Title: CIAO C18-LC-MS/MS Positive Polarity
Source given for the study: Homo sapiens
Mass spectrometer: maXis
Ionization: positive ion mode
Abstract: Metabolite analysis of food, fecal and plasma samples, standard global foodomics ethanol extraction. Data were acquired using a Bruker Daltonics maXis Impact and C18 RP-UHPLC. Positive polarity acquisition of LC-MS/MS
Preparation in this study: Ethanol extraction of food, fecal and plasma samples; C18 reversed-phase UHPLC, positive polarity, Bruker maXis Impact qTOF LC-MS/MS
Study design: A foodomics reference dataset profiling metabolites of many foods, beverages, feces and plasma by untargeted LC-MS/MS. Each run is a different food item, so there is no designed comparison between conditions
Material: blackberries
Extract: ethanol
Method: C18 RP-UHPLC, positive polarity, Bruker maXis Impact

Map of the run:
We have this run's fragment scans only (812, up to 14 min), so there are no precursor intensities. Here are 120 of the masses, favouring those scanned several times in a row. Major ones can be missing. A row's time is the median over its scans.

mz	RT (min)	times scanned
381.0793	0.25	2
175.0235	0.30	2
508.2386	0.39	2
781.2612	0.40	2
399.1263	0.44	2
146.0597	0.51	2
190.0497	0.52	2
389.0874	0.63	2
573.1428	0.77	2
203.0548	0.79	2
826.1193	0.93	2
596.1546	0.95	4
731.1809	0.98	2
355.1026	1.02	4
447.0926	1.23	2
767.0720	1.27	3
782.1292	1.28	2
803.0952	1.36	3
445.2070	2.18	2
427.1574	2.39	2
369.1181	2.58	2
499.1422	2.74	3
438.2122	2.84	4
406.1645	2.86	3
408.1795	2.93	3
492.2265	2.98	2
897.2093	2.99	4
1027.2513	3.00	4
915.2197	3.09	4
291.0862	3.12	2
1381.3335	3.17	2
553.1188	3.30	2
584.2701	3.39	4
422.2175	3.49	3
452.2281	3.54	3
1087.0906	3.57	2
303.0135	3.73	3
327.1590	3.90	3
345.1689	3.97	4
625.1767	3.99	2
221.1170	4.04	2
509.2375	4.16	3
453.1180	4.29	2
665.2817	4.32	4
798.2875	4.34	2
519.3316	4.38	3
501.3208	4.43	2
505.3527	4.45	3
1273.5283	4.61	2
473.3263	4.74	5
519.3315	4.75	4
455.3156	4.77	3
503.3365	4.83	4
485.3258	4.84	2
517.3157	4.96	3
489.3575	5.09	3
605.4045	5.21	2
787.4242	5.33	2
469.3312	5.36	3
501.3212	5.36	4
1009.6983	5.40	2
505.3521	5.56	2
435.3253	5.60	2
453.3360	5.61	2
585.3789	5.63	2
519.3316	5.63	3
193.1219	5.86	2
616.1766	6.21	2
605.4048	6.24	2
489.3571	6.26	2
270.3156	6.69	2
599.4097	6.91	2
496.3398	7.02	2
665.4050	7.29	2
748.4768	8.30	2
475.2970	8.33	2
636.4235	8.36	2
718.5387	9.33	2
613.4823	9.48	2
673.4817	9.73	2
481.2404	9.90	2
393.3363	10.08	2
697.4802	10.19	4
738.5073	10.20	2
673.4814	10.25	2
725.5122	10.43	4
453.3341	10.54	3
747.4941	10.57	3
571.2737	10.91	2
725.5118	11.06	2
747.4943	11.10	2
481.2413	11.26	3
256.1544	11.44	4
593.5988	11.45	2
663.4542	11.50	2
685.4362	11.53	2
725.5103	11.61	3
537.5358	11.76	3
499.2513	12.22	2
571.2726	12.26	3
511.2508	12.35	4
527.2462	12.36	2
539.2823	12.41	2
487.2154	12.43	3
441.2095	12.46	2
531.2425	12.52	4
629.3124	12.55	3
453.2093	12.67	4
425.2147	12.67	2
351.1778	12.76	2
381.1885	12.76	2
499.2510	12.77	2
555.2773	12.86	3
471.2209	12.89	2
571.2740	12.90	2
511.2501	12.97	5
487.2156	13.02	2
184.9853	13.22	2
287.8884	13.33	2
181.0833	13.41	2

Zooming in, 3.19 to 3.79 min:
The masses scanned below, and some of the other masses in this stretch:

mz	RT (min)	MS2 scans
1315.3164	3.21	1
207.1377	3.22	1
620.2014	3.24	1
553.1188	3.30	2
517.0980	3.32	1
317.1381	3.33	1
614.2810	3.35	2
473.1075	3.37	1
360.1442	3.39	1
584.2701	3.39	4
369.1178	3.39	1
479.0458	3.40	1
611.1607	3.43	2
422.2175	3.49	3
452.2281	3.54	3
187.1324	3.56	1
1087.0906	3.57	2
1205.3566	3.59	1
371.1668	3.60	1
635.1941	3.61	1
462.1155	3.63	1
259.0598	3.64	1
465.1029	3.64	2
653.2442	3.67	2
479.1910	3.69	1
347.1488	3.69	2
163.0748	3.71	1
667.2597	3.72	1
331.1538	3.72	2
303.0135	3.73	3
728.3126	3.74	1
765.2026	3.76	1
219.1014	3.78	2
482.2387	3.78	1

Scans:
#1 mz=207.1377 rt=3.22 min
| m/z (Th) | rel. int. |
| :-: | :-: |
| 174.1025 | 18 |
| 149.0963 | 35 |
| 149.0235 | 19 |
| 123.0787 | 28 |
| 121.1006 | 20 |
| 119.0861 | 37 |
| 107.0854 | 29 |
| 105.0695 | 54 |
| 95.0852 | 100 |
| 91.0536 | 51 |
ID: The ion is C13H19O2+. (p = 1.00).
Annotated peaks: m/z 91.0536 C7H7+; m/z 95.0852 C7H11+; m/z 105.0695 C8H9+; m/z 107.0854 C8H11+; m/z 119.0861 C9H11+ (loss of C4H8O2); m/z 121.1006 C9H13+ (loss of C4H6O2); m/z 149.0963 C10H13O+ (loss of C3H6O); m/z 174.1025 C12H14O+•

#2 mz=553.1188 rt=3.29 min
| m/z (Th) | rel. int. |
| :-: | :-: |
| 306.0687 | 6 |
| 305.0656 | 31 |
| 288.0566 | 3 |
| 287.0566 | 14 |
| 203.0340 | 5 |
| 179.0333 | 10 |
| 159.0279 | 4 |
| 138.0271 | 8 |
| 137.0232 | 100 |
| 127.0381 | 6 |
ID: Likely formula C24H24O15 ([M+H]+, ion C24H25O15+). (p = 0.98).
Structure candidates for C24H24O15 [M+H]+, most likely first: O=C(O)CC(=O)OCC1OC(OC2=C(c3cc(O)c(O)c(O)c3)OC3C=C(O)C=C(O)C3=C2)C(O)C(O)C1O (11%); O=C(CC(=O)OC1OC(CO)C(O)C(O)C1O)OC1=C(c2ccc(O)c(O)c2)OC2C=C(O)C=C(O)C2C1=O (3%); something else (86%)
Annotated peaks: m/z 127.0381 C6H7O3+; m/z 137.0232 C7H5O3+; m/z 179.0333 C9H7O4+; m/z 203.0340 C11H7O4+; m/z 305.0656 C15H13O7+

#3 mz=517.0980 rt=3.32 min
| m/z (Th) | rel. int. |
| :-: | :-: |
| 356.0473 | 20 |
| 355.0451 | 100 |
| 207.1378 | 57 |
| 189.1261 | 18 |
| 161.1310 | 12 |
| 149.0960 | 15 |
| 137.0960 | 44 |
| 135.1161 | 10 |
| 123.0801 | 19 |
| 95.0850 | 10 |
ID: Likely formula C24H20O13 ([M+H]+, ion C24H21O13+). (p = 0.86).
Structure candidates for C24H20O13 [M+H]+, most likely first: O=C(O)c1cc2c(OC3OC(CO)C(O)C(O)C3O)c(-c3ccc(O)c(O)c3)oc3cc(=O)cc(o1)c32 (28%); something else (72%)
Annotated peaks: m/z 95.0850 C7H11+; m/z 123.0801 C8H11O+; m/z 137.0960 C9H13O+; m/z 149.0960 C10H13O+; m/z 355.0451 C18H11O8+

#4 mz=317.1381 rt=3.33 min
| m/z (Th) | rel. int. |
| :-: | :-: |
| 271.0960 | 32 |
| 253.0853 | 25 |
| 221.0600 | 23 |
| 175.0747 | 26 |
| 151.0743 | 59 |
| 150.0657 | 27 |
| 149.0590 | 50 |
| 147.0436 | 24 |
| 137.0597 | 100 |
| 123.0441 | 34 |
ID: Likely formula C18H20O5 ([M+H]+, ion C18H21O5+). (p = 0.96).
Annotated peaks: m/z 137.0597 C8H9O2+; m/z 147.0436 C9H7O2+; m/z 149.0590 C9H9O2+; m/z 151.0743 C9H11O2+; m/z 175.0747 C11H11O2+; m/z 221.0600 C15H9O2+; m/z 253.0853 C16H13O3+; m/z 271.0960 C16H15O4+ (loss of C2H6O)

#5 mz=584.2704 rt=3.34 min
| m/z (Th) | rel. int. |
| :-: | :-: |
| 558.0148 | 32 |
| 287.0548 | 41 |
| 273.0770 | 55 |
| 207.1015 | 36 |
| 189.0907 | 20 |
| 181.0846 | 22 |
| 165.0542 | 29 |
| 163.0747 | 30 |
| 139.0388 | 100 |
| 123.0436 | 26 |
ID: Best ion formula, uncertain: C28H42NO12+. (p = 0.54).
Annotated peaks: m/z 139.0388 C7H7O3+; m/z 163.0747 C10H11O2+; m/z 165.0542 C9H9O3+; m/z 181.0846 C10H13O3+; m/z 189.0907 C12H13O2+; m/z 207.1015 C12H15O3+; m/z 273.0770 C18H11NO2+•; m/z 287.0548 C15H11O6+

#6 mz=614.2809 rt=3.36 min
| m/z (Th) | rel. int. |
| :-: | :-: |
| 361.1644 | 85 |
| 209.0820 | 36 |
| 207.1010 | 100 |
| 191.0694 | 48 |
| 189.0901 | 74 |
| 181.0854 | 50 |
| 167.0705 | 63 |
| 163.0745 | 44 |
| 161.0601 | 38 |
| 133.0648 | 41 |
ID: Likely formula C29H40O13 ([M+NH4]+, ion C29H44NO13+). (p = 0.96).
Annotated peaks: m/z 133.0648 C9H9O+; m/z 161.0601 C10H9O2+; m/z 163.0745 C10H11O2+; m/z 167.0705 C9H11O3+; m/z 181.0854 C10H13O3+; m/z 189.0901 C12H13O2+; m/z 191.0694 C11H11O3+; m/z 207.1010 C12H15O3+; m/z 361.1644 C20H25O6+

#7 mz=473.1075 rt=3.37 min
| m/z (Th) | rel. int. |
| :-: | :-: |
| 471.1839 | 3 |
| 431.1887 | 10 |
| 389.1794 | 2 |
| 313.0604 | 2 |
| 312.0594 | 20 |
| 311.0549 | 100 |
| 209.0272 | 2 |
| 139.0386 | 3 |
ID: Best ion formula, uncertain: C23H21O11+. (p = 0.65).
Annotated peaks: m/z 311.0549 C17H11O6+

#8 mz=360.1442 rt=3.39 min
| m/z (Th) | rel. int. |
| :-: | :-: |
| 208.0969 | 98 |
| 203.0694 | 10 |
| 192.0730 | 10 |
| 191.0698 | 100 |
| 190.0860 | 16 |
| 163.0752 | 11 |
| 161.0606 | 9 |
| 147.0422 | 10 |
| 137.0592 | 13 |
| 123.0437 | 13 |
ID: Likely formula C19H21NO6 ([M+H]+, ion C19H22NO6+). (p = 0.95). Likely class: Flavonoids.
Structure candidates for C19H21NO6 [M+H]+, most likely first: Oc1ccc(C2Oc3cc(O)c(C4CCCN4)c(O)c3CC2O)cc1O (in silico) (12%); Oc1ccc(C2Oc3c(c(O)cc(O)c3C3CCCN3)CC2O)cc1O (in silico) (3%); something else (85%)
Annotated peaks: m/z 137.0592 C8H9O2+; m/z 163.0752 C10H11O2+; m/z 190.0860 C11H12NO2+; m/z 191.0698 C11H11O3+; m/z 203.0694 C12H11O3+; m/z 208.0969 C11H14NO3+

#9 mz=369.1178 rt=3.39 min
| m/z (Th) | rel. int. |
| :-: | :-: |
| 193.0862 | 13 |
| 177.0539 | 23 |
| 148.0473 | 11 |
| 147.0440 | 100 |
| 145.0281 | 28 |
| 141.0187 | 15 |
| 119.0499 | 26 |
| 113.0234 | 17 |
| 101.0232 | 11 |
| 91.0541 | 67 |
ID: Likely formula C17H20O9 ([M+H]+, ion C17H21O9+). (p = 0.81). Likely class: Cinnamic acids and derivatives.
Annotated peaks: m/z 91.0541 C7H7+; m/z 101.0232 C4H5O3+; m/z 113.0234 C5H5O3+; m/z 141.0187 C6H5O4+; m/z 145.0281 C9H5O2+; m/z 147.0440 C9H7O2+; m/z 177.0539 C10H9O3+; m/z 193.0862 C11H13O3+

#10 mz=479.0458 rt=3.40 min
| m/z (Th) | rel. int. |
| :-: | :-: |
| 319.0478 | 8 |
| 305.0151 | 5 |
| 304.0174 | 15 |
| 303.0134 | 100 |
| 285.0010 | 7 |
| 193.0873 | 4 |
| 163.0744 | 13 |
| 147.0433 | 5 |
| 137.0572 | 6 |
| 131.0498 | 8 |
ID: Likely formula C20H14O14 ([M+H]+, ion C20H15O14+). (p = 0.72).
Annotated peaks: m/z 131.0498 C9H7O+; m/z 147.0433 C9H7O2+

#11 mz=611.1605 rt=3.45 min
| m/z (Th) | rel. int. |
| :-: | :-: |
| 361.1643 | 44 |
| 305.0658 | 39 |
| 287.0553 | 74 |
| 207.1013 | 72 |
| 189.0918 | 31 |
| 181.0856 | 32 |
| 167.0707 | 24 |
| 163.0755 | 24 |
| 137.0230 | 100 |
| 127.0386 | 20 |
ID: The ion is C27H31O16+. (p = 0.98).
Annotated peaks: m/z 127.0386 C6H7O3+; m/z 137.0230 C7H5O3+; m/z 163.0755 C10H11O2+; m/z 167.0707 C9H11O3+; m/z 181.0856 C10H13O3+; m/z 207.1013 C12H15O3+; m/z 287.0553 C15H11O6+; m/z 305.0658 C15H13O7+; m/z 361.1643 C20H25O6+

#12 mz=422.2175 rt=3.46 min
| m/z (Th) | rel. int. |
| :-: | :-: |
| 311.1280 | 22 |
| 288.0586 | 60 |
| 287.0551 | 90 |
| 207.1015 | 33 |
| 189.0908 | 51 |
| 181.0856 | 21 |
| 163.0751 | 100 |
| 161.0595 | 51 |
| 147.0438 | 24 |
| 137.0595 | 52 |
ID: Likely formula C22H28O7 ([M+NH4]+, ion C22H32NO7+). (p = 0.96).
Annotated peaks: m/z 137.0595 C8H9O2+; m/z 147.0438 C9H7O2+; m/z 161.0595 C10H9O2+; m/z 163.0751 C10H11O2+; m/z 181.0856 C10H13O3+; m/z 189.0908 C12H13O2+; m/z 207.1015 C12H15O3+; m/z 311.1280 C19H19O4+

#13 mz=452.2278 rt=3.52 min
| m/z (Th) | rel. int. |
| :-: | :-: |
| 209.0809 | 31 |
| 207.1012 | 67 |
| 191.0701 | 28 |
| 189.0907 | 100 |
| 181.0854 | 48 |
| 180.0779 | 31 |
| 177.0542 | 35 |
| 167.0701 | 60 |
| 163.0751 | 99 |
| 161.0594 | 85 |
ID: Likely formula C23H30O8 ([M+NH4]+, ion C23H34NO8+). (p = 0.71).
Annotated peaks: m/z 161.0594 C10H9O2+; m/z 163.0751 C10H11O2+; m/z 167.0701 C9H11O3+; m/z 177.0542 C10H9O3+; m/z 180.0779 C10H12O3+•; m/z 181.0854 C10H13O3+; m/z 189.0907 C12H13O2+; m/z 191.0701 C11H11O3+; m/z 207.1012 C12H15O3+; m/z 209.0809 C11H13O4+

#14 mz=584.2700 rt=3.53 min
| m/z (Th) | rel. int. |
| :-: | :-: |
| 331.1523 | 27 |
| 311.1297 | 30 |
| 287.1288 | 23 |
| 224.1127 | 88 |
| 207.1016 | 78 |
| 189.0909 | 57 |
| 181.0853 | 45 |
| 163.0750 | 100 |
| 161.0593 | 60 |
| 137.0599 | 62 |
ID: The ion is C28H42NO12+. (p = 0.99).
Annotated peaks: m/z 137.0599 C8H9O2+; m/z 161.0593 C10H9O2+; m/z 163.0750 C10H11O2+; m/z 181.0853 C10H13O3+; m/z 189.0909 C12H13O2+; m/z 207.1016 C12H15O3+; m/z 224.1127 C8H18NO6+; m/z 287.1288 C20H17NO+•; m/z 311.1297 C22H17NO+•; m/z 331.1523 C19H23O5+

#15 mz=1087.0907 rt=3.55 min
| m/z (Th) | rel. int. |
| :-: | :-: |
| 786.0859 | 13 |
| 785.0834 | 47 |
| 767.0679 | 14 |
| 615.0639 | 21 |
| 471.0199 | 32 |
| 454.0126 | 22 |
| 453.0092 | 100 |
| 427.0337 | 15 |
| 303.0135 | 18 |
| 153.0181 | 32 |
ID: Likely formula C48H30O30 ([M+H]+, ion C48H31O30+). (p = 0.78). Likely class: Tannins.
Annotated peaks: m/z 153.0181 C7H5O4+; m/z 471.0199 C21H11O13+

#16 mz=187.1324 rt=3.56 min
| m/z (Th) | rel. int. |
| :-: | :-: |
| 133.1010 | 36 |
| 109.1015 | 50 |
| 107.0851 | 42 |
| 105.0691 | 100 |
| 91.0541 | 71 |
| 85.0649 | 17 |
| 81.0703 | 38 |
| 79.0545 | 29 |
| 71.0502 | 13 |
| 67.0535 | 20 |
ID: Mass differences fit 3 H2O to 133.1010. Ranked ion formulas (unconfirmed): C10H19O3+ 0.81. Under C10H19O3+: fragment formulas: 133.1010 C10H13+, 109.1015 C8H13+, 107.0851 C8H11+, 105.0691 C8H9+, 91.0541 C7H7+, 85.0649 C5H9O+, 81.0703 C6H9+, 79.0545 C6H7+, 67.0535 C5H7+. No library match.

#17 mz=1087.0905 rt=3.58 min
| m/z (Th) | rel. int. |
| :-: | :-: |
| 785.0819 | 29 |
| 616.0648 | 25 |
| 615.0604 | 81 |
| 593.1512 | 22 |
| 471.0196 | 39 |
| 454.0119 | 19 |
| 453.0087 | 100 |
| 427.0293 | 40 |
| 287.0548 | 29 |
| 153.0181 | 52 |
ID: Likely formula C48H30O30 ([M+H]+, ion C48H31O30+). (p = 0.78). Likely class: Tannins.
Annotated peaks: m/z 153.0181 C7H5O4+; m/z 287.0548 C15H11O6+; m/z 427.0293 C20H11O11+; m/z 471.0196 C21H11O13+; m/z 615.0604 C27H19O17+

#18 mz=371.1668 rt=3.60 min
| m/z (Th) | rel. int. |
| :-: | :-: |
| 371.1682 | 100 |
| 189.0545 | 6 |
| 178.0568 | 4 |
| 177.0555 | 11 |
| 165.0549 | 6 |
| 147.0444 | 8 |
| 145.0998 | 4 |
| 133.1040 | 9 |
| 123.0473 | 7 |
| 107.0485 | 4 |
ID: Best ion formula, uncertain: C16H28NaO8+. This ion alone may not settle the call.

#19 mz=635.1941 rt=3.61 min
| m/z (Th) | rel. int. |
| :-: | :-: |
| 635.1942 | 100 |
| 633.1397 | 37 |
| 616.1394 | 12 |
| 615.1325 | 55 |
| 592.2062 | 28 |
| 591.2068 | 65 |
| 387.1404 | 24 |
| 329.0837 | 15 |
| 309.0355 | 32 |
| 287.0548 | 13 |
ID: Best ion formula, uncertain: C28H36NaO15+.

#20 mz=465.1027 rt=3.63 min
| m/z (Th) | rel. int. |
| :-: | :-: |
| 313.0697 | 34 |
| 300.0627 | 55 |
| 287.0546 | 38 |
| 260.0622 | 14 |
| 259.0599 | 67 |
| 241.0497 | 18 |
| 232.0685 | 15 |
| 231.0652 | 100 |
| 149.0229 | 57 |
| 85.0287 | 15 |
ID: The ion is C21H21O12+. (p = 1.00).
Annotated peaks: m/z 85.0287 C4H5O2+; m/z 149.0229 C8H5O3+; m/z 231.0652 C13H11O4+; m/z 241.0497 C14H9O4+; m/z 259.0599 C14H11O5+; m/z 287.0546 C15H11O6+; m/z 300.0627 C16H12O6+•; m/z 313.0697 C17H13O6+

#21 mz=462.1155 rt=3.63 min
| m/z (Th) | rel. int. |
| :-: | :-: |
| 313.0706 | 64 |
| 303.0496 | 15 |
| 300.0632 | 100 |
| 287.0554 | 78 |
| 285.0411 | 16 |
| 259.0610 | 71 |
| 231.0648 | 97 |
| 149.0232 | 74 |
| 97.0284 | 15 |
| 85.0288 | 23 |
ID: Mass differences fit C6H10O5 to 300.0632. Low-mass fragments fit 97.0284 C5H5O2+, 85.0288 C4H5O2+. No confident formula. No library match.

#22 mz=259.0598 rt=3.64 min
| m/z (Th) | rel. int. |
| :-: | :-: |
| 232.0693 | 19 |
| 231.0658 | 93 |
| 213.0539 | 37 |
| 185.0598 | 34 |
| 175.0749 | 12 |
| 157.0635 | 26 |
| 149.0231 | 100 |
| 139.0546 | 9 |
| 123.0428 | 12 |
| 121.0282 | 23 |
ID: The ion is C14H11O5+. (p = 1.00).
Annotated peaks: m/z 121.0282 C7H5O2+; m/z 139.0546 C11H7+; m/z 149.0231 C8H5O3+; m/z 157.0635 C11H9O+; m/z 175.0749 C11H11O2+ (loss of C3O3); m/z 185.0598 C12H9O2+ (loss of C2H2O3); m/z 213.0539 C13H9O3+ (loss of CH2O2)

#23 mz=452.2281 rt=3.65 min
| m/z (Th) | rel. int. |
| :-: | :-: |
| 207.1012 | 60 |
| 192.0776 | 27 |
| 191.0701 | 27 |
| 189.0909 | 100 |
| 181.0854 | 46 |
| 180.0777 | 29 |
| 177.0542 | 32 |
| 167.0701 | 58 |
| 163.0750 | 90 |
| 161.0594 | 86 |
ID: Likely formula C23H30O8 ([M+NH4]+, ion C23H34NO8+). (p = 0.71).
Annotated peaks: m/z 161.0594 C10H9O2+; m/z 163.0750 C10H11O2+; m/z 167.0701 C9H11O3+; m/z 177.0542 C10H9O3+; m/z 180.0777 C10H12O3+•; m/z 181.0854 C10H13O3+; m/z 189.0909 C12H13O2+; m/z 191.0701 C11H11O3+; m/z 192.0776 C11H12O3+•; m/z 207.1012 C12H15O3+

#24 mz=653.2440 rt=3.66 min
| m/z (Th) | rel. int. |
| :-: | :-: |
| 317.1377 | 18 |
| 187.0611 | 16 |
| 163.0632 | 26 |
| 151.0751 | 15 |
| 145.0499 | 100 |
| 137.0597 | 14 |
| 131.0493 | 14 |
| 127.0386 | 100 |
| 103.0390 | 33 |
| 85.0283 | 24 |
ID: Likely formula C31H40O15 ([M+H]+, ion C31H41O15+). (p = 0.79).
Structure candidates for C31H40O15 [M+H]+, most likely first: COc1cc(C2Oc3c(O)cc(CCCO)cc3C2COC2OC(COC(=O)CC(C)(O)CC(=O)O)C(O)C(O)C2O)ccc1O (in silico) (15%); something else (85%)
Annotated peaks: m/z 85.0283 C4H5O2+; m/z 103.0390 C4H7O3+; m/z 127.0386 C6H7O3+; m/z 131.0493 C9H7O+; m/z 137.0597 C8H9O2+; m/z 145.0499 C6H9O4+; m/z 151.0751 C9H11O2+; m/z 317.1377 C18H21O5+

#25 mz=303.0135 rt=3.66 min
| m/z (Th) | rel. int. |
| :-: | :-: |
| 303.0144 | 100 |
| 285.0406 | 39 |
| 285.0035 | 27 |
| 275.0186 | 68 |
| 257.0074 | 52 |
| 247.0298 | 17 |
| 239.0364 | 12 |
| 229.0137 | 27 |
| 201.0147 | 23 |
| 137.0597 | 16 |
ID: [M+H]+ of C14H6O8; best candidate, uncertain: Ellagic acid, O=c1oc2c(O)c(O)cc3c(=O)oc4c(O)c(O)cc1c4c23.

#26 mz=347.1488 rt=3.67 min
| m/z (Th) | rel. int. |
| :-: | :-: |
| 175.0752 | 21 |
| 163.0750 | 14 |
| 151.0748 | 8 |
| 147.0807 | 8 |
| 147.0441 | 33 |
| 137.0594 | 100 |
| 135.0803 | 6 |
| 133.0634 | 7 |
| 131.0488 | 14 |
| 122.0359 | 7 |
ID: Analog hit: Secoisolariciresinol | COc1cc(CC(CO)C(CO)Cc2ccc(O)c(OC)c2)ccc1O | [M+H-H2O]+ | delta +1.9793 | +O -CH2. Ion formula C19H23O6+. The link is tentative.
Annotated peaks: m/z 131.0488 C9H7O+; m/z 135.0803 C9H11O+; m/z 137.0594 C8H9O2+; m/z 147.0441 C9H7O2+; m/z 147.0807 C10H11O+; m/z 151.0748 C9H11O2+; m/z 163.0750 C10H11O2+; m/z 175.0752 C11H11O2+

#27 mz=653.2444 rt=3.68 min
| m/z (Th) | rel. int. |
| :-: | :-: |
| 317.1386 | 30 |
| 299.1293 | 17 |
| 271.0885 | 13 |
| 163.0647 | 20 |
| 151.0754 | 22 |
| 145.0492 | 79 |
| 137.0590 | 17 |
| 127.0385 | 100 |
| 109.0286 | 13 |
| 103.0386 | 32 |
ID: Likely formula C31H40O15 ([M+H]+, ion C31H41O15+). (p = 0.78).
Structure candidates for C31H40O15 [M+H]+, most likely first: COc1cc(C2Oc3c(O)cc(CCCO)cc3C2COC2OC(COC(=O)CC(C)(O)CC(=O)O)C(O)C(O)C2O)ccc1O (in silico) (15%); something else (85%)
Annotated peaks: m/z 103.0386 C4H7O3+; m/z 109.0286 C6H5O2+; m/z 127.0385 C6H7O3+; m/z 137.0590 C8H9O2+; m/z 145.0492 C6H9O4+; m/z 151.0754 C9H11O2+; m/z 317.1386 C18H21O5+

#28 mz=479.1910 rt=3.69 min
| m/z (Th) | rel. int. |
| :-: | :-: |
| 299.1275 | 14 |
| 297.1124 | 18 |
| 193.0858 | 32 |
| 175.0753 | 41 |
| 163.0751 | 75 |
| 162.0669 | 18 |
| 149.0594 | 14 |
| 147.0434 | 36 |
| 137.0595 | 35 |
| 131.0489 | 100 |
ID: The ion is C24H31O10+. (p = 0.97).
Annotated peaks: m/z 131.0489 C9H7O+; m/z 137.0595 C8H9O2+; m/z 147.0434 C9H7O2+; m/z 149.0594 C9H9O2+; m/z 162.0669 C10H10O2+•; m/z 163.0751 C10H11O2+; m/z 175.0753 C11H11O2+; m/z 193.0858 C11H13O3+; m/z 297.1124 C18H17O4+; m/z 299.1275 C18H19O4+

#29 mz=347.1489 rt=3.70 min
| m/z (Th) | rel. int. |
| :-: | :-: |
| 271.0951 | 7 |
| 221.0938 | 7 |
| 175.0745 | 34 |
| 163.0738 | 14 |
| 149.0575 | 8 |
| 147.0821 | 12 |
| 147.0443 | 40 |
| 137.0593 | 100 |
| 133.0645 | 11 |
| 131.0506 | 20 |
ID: Likely formula C19H22O6 ([M+H]+, ion C19H23O6+). A better scan would help confirm this. (p = 0.91).
Annotated peaks: m/z 133.0645 C9H9O+; m/z 137.0593 C8H9O2+; m/z 147.0443 C9H7O2+; m/z 175.0745 C11H11O2+; m/z 271.0951 C16H15O4+ (loss of C3H8O2)

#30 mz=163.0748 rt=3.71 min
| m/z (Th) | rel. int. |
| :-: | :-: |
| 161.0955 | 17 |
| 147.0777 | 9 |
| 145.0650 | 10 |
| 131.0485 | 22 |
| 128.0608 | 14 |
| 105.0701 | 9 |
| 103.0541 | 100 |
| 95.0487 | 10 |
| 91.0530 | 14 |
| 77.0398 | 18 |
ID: Best ion formula, uncertain: C10H11O2+. (p = 0.83).
Annotated peaks: m/z 95.0487 C6H7O+ (loss of C4H4O); m/z 103.0541 C8H7+ (loss of C2H4O2); m/z 105.0701 C8H9+ (loss of C2H2O2); m/z 131.0485 C9H7O+ (loss of CH4O); m/z 145.0650 C10H9O+ (loss of H2O)

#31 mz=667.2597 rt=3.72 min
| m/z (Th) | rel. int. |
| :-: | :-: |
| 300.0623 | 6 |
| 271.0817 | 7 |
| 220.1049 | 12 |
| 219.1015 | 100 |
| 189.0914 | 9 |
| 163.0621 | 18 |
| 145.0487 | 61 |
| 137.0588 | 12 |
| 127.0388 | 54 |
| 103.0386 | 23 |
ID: Likely formula C32H42O15 ([M+H]+, ion C32H43O15+). (p = 0.95). Likely class: Lignan glycosides.
Structure candidates for C32H42O15 [M+H]+, most likely first: COc1cc(C2c3cc(O)c(OC)cc3CC(CO)C2COC2OC(COC(=O)CC(C)(O)CC(=O)O)C(O)C(O)C2O)ccc1O (in silico) (14%); COc1cc(C2OCC(Cc3ccc(OC4OC(COC(=O)CC(C)(O)CC(=O)O)C(O)C(O)C4O)c(OC)c3)C2CO)ccc1O (in silico) (4%); something else (82%)
Annotated peaks: m/z 103.0386 C4H7O3+; m/z 127.0388 C6H7O3+; m/z 137.0588 C8H9O2+; m/z 145.0487 C6H9O4+; m/z 189.0914 C12H13O2+; m/z 219.1015 C13H15O3+; m/z 271.0817 C12H15O7+

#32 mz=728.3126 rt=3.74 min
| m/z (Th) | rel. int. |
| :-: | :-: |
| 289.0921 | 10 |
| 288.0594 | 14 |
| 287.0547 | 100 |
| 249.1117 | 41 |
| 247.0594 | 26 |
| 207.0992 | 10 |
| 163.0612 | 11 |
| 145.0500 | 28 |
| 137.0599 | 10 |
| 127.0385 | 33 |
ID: Best ion formula, uncertain: C34H50NO16+. (p = 0.55).
Annotated peaks: m/z 127.0385 C6H7O3+; m/z 137.0599 C8H9O2+; m/z 145.0500 C6H9O4+; m/z 247.0594 C13H11O5+; m/z 249.1117 C14H17O4+; m/z 287.0547 C15H11O6+; m/z 289.0921 C12H17O8+

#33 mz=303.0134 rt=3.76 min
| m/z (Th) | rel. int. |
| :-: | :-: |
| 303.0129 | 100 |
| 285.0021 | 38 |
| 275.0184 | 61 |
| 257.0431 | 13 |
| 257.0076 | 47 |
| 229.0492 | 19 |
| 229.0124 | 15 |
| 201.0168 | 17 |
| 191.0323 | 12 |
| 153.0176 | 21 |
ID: [M+H]+ of C14H6O8, probably Ellagic acid, O=c1oc2c(O)c(O)cc3c(=O)oc4c(O)c(O)cc1c4c23. (p = 0.78).
Structure candidates for C14H6O8 [M+H]+, most likely first: Ellagic acid, O=c1oc2c(O)c(O)cc3c(=O)oc4c(O)c(O)cc1c4c23 (78%); something else (22%)
Annotated peaks: m/z 275.0184 C13H7O7+ (loss of CO); m/z 303.0129 precursor

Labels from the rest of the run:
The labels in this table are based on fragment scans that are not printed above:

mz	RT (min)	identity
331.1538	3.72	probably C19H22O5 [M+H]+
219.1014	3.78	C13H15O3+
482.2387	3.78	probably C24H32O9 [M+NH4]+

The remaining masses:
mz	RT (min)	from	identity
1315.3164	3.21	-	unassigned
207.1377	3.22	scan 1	C13H19O2+
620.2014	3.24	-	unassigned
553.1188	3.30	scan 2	probably C24H24O15 [M+H]+
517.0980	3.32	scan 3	probably C24H20O13 [M+H]+
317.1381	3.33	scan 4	probably C18H20O5 [M+H]+
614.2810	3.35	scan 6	probably C29H40O13 [M+NH4]+
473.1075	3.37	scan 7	tentatively C23H21O11+
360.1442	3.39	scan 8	probably C19H21NO6 [M+H]+
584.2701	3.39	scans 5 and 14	tentatively C28H42NO12+
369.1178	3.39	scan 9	probably C17H20O9 [M+H]+
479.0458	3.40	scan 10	probably C20H14O14 [M+H]+
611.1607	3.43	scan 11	C27H31O16+
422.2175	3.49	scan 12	probably C22H28O7 [M+NH4]+
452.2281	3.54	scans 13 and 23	probably C23H30O8 [M+NH4]+
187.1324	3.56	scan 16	unassigned
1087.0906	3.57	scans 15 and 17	probably C48H30O30 [M+H]+
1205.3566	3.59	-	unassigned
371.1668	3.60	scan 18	tentatively C16H28NaO8+
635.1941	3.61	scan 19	tentatively C28H36NaO15+
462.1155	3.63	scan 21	unassigned
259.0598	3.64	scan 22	C14H11O5+
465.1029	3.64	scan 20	C21H21O12+
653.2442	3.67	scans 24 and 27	probably C31H40O15 [M+H]+
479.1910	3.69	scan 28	C24H31O10+
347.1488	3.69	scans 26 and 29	probably C19H22O6 [M+H]+
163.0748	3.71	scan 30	tentatively C10H11O2+
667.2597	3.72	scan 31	probably C32H42O15 [M+H]+
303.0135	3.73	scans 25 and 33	likely Ellagic acid, C14H6O8 [M+H]+
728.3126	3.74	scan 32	tentatively C34H50NO16+
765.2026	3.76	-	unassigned